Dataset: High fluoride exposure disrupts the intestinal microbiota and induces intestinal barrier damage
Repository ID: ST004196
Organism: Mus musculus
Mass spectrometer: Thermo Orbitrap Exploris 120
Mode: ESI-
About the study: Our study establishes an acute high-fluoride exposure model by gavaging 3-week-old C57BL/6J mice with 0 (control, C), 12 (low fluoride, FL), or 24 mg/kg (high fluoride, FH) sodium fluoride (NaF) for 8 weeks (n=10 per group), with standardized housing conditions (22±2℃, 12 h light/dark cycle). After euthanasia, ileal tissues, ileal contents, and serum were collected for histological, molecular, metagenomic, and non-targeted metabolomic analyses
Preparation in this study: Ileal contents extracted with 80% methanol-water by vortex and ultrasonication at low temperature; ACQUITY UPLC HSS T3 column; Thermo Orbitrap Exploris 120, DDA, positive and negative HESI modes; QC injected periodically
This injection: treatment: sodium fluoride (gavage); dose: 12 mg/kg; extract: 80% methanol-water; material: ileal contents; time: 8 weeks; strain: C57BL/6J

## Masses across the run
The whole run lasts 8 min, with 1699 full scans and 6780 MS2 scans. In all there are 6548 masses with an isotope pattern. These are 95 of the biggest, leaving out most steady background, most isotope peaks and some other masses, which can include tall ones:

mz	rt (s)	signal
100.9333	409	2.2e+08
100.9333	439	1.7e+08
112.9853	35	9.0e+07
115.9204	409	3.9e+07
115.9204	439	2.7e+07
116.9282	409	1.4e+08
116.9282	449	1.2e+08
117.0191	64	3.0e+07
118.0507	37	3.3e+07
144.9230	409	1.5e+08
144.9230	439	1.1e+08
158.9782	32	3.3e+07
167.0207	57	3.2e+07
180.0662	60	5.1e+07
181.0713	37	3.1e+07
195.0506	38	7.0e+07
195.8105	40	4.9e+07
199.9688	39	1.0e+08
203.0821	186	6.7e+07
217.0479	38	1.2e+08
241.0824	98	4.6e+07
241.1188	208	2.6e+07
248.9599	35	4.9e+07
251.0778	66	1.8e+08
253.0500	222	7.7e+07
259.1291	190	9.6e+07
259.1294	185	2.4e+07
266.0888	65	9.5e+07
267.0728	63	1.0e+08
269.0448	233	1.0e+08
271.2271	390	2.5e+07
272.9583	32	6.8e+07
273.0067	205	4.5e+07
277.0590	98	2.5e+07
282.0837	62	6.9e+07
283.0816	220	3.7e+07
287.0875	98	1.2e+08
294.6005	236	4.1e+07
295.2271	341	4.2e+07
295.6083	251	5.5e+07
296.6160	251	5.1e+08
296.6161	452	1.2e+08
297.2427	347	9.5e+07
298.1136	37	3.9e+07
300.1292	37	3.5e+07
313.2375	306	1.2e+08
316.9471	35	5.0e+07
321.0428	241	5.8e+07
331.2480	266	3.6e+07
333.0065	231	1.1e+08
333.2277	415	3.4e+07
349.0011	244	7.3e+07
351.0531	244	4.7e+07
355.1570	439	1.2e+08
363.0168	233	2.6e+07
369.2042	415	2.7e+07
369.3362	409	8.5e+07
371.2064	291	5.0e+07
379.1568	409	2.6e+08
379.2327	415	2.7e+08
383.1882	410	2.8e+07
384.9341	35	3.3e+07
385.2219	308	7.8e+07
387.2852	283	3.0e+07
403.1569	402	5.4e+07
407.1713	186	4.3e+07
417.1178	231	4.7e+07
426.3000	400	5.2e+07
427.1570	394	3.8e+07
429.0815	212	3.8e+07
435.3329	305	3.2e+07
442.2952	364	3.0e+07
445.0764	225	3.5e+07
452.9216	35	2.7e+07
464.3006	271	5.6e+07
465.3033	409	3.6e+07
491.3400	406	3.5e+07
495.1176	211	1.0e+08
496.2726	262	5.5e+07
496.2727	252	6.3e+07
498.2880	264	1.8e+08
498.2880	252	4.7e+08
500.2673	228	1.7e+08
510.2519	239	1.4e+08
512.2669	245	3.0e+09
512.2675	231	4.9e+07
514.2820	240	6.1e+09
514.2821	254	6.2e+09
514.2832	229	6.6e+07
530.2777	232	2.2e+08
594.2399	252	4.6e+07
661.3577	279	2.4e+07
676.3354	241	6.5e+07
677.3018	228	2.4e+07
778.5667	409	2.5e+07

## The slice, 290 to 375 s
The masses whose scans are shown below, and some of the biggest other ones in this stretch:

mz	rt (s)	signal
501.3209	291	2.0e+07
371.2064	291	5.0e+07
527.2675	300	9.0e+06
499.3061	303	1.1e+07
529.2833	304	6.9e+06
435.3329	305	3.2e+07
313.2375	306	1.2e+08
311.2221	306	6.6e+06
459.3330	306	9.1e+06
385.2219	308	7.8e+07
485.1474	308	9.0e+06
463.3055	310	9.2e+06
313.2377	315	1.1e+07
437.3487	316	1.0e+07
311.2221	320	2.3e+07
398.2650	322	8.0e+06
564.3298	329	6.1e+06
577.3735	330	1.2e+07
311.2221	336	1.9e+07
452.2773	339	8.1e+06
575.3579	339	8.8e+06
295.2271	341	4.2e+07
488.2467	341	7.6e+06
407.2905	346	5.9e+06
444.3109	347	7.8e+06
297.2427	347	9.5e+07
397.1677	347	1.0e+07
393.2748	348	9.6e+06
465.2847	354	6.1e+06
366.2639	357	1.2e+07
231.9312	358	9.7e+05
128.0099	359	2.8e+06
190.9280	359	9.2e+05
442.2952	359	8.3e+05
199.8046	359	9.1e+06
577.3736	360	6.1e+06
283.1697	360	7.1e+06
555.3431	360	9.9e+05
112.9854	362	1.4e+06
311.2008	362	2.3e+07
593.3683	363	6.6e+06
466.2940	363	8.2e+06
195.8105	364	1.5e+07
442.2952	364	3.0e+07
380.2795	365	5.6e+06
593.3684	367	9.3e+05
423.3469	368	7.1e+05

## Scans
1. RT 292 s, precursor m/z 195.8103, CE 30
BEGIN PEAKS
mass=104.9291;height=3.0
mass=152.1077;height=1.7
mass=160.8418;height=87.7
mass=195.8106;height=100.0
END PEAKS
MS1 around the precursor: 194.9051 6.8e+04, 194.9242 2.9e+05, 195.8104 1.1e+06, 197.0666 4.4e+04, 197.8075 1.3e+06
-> Reads as inorganic or metal-containing ion. A better scan would help confirm this. (p = 0.78)

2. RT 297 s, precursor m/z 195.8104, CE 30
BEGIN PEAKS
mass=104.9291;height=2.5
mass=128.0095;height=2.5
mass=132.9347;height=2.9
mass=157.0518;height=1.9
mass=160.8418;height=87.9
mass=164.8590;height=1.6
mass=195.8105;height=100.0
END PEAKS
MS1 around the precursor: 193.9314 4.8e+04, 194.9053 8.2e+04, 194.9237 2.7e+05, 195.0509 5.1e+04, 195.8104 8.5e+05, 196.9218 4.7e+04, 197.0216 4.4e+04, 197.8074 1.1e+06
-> Reads as inorganic or metal-containing ion. (p = 0.65)

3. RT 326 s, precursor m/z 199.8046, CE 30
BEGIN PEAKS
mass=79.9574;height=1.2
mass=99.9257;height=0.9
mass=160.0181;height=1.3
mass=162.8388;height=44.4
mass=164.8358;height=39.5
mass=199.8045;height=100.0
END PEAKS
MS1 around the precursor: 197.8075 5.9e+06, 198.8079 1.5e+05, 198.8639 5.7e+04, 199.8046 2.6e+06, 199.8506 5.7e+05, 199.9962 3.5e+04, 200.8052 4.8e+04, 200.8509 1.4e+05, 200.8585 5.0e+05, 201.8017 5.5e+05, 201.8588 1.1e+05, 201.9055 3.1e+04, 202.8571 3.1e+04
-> Reads as inorganic or metal-containing ion. A better scan would help confirm this. (p = 0.78)

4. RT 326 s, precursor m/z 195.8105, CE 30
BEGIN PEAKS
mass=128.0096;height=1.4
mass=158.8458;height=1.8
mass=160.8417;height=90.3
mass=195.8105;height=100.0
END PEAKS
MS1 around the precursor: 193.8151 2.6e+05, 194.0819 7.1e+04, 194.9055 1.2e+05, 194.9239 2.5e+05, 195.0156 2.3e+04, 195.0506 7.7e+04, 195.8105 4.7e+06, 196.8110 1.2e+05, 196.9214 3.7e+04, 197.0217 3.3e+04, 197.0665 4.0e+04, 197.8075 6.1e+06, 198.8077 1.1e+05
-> Reads as inorganic or metal-containing ion. A better scan would help confirm this. (p = 0.74)

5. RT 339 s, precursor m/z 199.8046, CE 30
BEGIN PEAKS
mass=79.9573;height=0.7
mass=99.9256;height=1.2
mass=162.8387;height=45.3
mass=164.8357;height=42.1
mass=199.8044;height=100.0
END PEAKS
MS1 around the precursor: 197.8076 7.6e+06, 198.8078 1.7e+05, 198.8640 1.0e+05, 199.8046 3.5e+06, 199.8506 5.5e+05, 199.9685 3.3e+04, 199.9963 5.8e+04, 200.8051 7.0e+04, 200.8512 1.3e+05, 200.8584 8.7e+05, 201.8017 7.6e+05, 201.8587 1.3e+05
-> Reads as inorganic or metal-containing ion. A better scan would help confirm this. (p = 0.78)

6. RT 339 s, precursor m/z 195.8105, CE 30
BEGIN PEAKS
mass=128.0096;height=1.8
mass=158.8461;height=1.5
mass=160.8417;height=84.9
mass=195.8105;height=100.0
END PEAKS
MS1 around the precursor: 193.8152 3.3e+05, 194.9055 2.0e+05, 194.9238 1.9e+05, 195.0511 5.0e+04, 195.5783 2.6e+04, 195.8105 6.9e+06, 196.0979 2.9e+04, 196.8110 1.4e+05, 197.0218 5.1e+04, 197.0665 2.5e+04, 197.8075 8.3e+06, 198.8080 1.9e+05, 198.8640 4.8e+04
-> Reads as inorganic or metal-containing ion. A better scan would help confirm this. (p = 0.75)

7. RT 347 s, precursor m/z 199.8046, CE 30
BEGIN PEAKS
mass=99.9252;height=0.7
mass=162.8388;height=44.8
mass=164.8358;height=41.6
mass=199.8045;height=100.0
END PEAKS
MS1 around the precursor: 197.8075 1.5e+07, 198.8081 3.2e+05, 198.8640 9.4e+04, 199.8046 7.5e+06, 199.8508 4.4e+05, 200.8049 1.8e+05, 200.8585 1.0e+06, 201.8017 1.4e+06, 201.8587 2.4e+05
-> Reads as inorganic or metal-containing ion. A better scan would help confirm this. (p = 0.78)

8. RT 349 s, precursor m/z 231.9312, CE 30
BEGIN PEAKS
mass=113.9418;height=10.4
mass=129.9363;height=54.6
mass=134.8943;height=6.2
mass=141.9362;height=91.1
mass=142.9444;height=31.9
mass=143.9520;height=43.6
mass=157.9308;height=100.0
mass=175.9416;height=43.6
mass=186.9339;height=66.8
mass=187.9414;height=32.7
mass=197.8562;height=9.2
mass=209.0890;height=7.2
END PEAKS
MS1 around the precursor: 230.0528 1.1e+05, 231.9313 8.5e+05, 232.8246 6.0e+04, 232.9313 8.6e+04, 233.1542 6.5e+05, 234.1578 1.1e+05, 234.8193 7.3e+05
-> Reads as inorganic or metal-containing ion. (p = 0.80)

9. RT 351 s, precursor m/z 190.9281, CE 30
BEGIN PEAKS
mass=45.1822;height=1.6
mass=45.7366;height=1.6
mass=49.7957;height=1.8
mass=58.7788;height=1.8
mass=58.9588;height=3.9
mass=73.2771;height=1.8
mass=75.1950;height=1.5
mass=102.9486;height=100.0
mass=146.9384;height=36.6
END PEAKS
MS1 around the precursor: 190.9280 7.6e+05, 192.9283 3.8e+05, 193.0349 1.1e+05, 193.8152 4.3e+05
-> Reads as inorganic or metal-containing ion. (p = 0.80)

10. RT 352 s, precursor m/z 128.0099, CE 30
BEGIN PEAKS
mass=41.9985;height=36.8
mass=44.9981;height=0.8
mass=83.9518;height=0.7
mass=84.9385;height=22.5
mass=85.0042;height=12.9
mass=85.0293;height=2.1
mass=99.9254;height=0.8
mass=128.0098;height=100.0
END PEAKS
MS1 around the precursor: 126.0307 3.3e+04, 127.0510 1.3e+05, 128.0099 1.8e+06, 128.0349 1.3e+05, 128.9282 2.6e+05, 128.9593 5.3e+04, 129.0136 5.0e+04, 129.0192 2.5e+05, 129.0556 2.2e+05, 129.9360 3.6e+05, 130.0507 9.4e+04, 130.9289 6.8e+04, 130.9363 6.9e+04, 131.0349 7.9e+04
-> The ion is C3H2N3O3-. (p = 1.00).
Annotated peaks:
- 41.9985 CNO- (C2H2N2O2 lost)
- 85.0042 C2HN2O2- (HNCO lost)
- 128.0098 C3H2N3O3- precursor

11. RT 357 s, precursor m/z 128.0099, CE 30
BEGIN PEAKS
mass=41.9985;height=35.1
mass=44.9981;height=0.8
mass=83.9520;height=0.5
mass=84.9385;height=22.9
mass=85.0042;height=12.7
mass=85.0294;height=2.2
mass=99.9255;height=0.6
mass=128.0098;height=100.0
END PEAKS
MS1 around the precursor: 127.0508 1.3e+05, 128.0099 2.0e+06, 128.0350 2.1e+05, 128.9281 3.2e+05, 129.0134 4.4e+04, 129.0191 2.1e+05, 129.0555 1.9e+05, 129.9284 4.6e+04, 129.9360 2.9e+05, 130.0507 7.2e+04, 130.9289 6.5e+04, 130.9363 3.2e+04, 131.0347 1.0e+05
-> The ion is C3H2N3O3-. (p = 1.00).
Annotated peaks:
- 41.9985 CNO- (C2H2N2O2 lost)
- 85.0042 C2HN2O2- (HNCO lost)
- 128.0098 C3H2N3O3- precursor

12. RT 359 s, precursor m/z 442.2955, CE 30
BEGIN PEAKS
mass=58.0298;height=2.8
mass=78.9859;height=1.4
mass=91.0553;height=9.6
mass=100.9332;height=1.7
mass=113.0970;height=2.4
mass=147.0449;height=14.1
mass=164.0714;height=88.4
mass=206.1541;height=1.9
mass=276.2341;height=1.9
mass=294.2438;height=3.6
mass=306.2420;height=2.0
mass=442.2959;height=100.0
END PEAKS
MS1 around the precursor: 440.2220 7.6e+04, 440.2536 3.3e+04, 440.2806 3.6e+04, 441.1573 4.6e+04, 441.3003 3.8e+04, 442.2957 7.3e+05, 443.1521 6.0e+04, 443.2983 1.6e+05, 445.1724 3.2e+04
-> Ion C27H40NO4-, likely [M-H]- of C27H41NO4; structure open. (p = 0.99). Likely class: Carboxylic acids and derivatives.
Annotated peaks:
- 91.0553 C7H7-
- 147.0449 C9H7O2-
- 164.0714 C9H10NO2-
- 294.2438 C18H32NO2-
- 442.2959 C27H40NO4- precursor

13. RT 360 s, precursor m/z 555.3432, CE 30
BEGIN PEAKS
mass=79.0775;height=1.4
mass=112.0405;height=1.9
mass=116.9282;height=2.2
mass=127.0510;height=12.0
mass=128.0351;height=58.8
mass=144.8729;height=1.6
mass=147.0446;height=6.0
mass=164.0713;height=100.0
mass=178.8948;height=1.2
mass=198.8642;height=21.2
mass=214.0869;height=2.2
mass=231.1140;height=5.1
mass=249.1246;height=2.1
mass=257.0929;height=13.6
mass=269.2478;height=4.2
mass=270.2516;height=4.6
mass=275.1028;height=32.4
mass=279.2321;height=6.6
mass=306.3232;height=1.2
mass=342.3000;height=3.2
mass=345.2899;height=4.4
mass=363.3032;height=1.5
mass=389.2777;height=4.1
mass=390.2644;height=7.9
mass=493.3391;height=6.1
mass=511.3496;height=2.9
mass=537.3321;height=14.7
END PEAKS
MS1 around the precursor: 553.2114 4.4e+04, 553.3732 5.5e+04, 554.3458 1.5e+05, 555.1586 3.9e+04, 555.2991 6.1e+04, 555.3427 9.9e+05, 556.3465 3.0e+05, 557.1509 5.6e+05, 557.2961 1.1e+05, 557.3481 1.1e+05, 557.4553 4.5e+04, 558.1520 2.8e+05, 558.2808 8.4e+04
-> Precursor loses H2O to 537.3321. Ranked ion formulas (unconfirmed): C32H47N2O6-, score 0.73. The first would be C32H48N2O6 as [M-H]-. Under C32H47N2O6-: peaks explained: 537.3321 C32H45N2O5-, 390.2644 C23H36NO4-, 345.2899 C22H37N2O-, 279.2321 C18H31O2-, 275.1028 C14H15N2O4-, 269.2478 C17H33O2-, 257.0929 C14H13N2O3-, 231.1140 C13H15N2O2-, 164.0713 C9H10NO2-, 147.0446 C9H7O2-, 128.0351 C5H6NO3-, 127.0510 C5H7N2O2-.

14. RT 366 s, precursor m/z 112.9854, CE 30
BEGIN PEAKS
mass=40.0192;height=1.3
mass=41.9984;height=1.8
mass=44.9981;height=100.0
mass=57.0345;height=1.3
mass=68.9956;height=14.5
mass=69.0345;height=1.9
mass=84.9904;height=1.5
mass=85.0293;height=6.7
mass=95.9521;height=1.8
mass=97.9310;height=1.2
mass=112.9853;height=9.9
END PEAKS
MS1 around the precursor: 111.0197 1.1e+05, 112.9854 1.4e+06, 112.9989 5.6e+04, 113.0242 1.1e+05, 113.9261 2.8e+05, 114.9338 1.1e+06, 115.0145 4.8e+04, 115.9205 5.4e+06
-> The ion is C2H2NaO4-. This ion alone may not settle the call. (p = 0.90).
Annotated peaks:
- 44.9981 CHO2- (CHNaO2 lost)
- 68.9956 CH2NaO2- (CO2 lost)
- 112.9853 C2H2NaO4- precursor

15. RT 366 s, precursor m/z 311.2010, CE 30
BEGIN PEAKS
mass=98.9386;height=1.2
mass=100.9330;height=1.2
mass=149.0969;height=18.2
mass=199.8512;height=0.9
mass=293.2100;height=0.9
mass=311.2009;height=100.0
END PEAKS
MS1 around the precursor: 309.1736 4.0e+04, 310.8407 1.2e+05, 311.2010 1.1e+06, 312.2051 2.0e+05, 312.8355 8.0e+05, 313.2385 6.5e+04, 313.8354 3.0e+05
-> Ion C21H27O2-, likely [M-H]- of C21H28O2; structure open. (p = 1.00). Likely class: Benzene and substituted derivatives.
Annotated peaks:
- 149.0969 C10H13O-
- 311.2009 C21H27O2- precursor
Structure candidates for C21H28O2 [M-H]-, most likely first:
- 2-[(3,5-diethyl-2-hydroxyphenyl)methyl]-4,6-diethylphenol, CCc1cc(CC)c(O)c(Cc2cc(CC)cc(CC)c2O)c1 10%
- 4-tert-butyl-2-[(5-tert-butyl-2-hydroxyphenyl)methyl]phenol, CC(C)(C)c1ccc(O)c(Cc2cc(C(C)(C)C)ccc2O)c1 7%
- 2-tert-butyl-6-[(3-tert-butyl-2-hydroxyphenyl)methyl]phenol, CC(C)(C)c1cccc(Cc2cccc(C(C)(C)C)c2O)c1O 5%
- 2-tert-butyl-4-[(3-tert-butyl-4-hydroxyphenyl)methyl]phenol, CC(C)(C)c1cc(Cc2ccc(O)c(C(C)(C)C)c2)ccc1O 4%
- Cc1cc(O)c(C(C)C)cc1Cc1cc(C(C)C)c(O)cc1C 4%
- none of these 70%

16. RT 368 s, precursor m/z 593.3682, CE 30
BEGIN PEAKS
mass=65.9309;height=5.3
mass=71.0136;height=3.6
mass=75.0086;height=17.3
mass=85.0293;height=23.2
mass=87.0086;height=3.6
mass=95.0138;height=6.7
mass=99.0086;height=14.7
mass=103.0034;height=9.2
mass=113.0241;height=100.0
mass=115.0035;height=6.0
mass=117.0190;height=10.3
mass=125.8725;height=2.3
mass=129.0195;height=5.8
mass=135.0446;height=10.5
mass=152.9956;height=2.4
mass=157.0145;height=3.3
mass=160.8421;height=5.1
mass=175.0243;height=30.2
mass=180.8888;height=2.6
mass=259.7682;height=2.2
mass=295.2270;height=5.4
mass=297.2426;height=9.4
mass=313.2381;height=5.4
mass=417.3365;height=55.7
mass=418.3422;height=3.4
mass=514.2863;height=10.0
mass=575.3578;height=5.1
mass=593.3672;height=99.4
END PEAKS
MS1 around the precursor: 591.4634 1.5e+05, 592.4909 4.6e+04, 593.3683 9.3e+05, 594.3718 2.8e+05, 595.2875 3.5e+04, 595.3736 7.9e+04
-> The ion is C33H53O9-. (p = 0.98).
Annotated peaks:
- 75.0086 C2H3O3-
- 85.0293 C4H5O2-
- 95.0138 C5H3O2-
- 99.0086 C4H3O3-
- 103.0034 C3H3O4-
- 113.0241 C5H5O3-
- 115.0035 C4H3O4-
- 117.0190 C4H5O4-
- 129.0195 C5H5O4-
- 135.0446 C8H7O2-
- 175.0243 C6H7O6-
- 295.2270 C18H31O3-
- 297.2426 C18H33O3-
- 313.2381 C18H33O4-
- 417.3365 C27H45O3-
- 575.3578 C33H51O8- (H2O lost)
- 593.3672 C33H53O9- precursor

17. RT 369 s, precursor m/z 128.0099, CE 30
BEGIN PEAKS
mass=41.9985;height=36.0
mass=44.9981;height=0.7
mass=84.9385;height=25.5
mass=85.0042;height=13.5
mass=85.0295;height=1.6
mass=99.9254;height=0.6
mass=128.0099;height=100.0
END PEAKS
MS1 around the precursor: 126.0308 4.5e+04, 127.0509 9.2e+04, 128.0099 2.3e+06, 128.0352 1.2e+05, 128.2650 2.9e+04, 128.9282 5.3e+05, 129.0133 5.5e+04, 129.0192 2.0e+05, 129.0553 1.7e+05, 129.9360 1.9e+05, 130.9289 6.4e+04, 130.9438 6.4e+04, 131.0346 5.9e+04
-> The ion is C3H2N3O3-. (p = 1.00).
Annotated peaks:
- 41.9985 CNO- (C2H2N2O2 lost)
- 85.0042 C2HN2O2- (HNCO lost)
- 128.0099 C3H2N3O3- precursor

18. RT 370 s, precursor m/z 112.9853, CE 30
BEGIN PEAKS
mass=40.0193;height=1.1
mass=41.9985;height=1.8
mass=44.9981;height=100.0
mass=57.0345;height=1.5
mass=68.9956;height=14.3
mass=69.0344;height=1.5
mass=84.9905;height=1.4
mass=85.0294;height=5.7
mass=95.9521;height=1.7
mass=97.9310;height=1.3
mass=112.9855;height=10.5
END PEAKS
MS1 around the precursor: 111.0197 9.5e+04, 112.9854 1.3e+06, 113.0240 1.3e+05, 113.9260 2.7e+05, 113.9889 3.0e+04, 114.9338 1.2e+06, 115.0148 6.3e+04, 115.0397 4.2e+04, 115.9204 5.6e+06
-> The ion is C2H2NaO4-. This ion alone may not settle the call. (p = 0.90).
Annotated peaks:
- 44.9981 CHO2- (CHNaO2 lost)
- 68.9956 CH2NaO2- (CO2 lost)
- 112.9855 C2H2NaO4- precursor

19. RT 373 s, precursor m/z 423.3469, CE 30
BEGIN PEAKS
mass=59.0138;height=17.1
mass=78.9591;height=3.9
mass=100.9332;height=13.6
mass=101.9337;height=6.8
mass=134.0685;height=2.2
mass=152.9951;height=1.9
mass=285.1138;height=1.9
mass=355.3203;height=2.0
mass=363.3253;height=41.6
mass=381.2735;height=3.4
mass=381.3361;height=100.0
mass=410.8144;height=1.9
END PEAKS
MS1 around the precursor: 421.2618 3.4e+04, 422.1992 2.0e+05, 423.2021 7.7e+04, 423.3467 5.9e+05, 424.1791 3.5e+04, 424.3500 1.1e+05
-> The ion is C26H47O4-. (p = 1.00).
Annotated peaks:
- 59.0138 C2H3O2-
- 363.3253 C24H43O2- (C2H4O2 lost)
- 381.3361 C24H45O3- (C2H2O lost)

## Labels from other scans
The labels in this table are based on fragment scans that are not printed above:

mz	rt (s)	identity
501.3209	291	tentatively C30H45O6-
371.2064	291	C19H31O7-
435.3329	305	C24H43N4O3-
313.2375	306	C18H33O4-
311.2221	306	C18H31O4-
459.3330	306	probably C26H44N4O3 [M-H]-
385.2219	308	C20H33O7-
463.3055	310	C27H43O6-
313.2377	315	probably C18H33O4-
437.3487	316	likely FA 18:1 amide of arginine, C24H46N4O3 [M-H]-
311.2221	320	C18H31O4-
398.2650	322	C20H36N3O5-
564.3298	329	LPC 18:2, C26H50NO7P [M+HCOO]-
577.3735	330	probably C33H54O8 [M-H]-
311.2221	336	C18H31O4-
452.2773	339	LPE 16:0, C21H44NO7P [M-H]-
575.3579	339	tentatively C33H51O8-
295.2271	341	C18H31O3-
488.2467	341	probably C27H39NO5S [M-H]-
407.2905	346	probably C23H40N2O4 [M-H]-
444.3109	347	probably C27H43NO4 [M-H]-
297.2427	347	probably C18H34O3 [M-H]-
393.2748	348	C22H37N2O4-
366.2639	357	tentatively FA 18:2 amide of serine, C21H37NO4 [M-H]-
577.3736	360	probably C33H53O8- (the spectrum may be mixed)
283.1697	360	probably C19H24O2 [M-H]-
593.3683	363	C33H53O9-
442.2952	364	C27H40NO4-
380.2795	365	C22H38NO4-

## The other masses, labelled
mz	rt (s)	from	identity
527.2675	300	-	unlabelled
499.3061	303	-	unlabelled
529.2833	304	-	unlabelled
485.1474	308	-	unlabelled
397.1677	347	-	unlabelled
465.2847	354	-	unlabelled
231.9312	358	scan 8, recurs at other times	probably an inorganic or metal-containing ion (perhaps background, or a peak's tail)
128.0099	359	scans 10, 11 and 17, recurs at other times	C3H2N3O3- (perhaps background, or a peak's tail)
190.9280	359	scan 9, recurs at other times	probably an inorganic or metal-containing ion (perhaps background, or a peak's tail)
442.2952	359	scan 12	probably C27H41NO4 [M-H]-
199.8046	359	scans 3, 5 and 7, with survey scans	probably an isotope peak of 197.8075
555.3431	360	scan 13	unlabelled
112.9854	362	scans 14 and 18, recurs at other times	probably C2H2NaO4- (perhaps background, or a peak's tail)
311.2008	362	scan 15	probably C21H28O2 [M-H]-
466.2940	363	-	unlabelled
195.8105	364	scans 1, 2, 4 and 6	probably an inorganic or metal-containing ion
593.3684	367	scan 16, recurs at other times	C33H53O9- (perhaps background, or a peak's tail)
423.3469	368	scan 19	C26H47O4-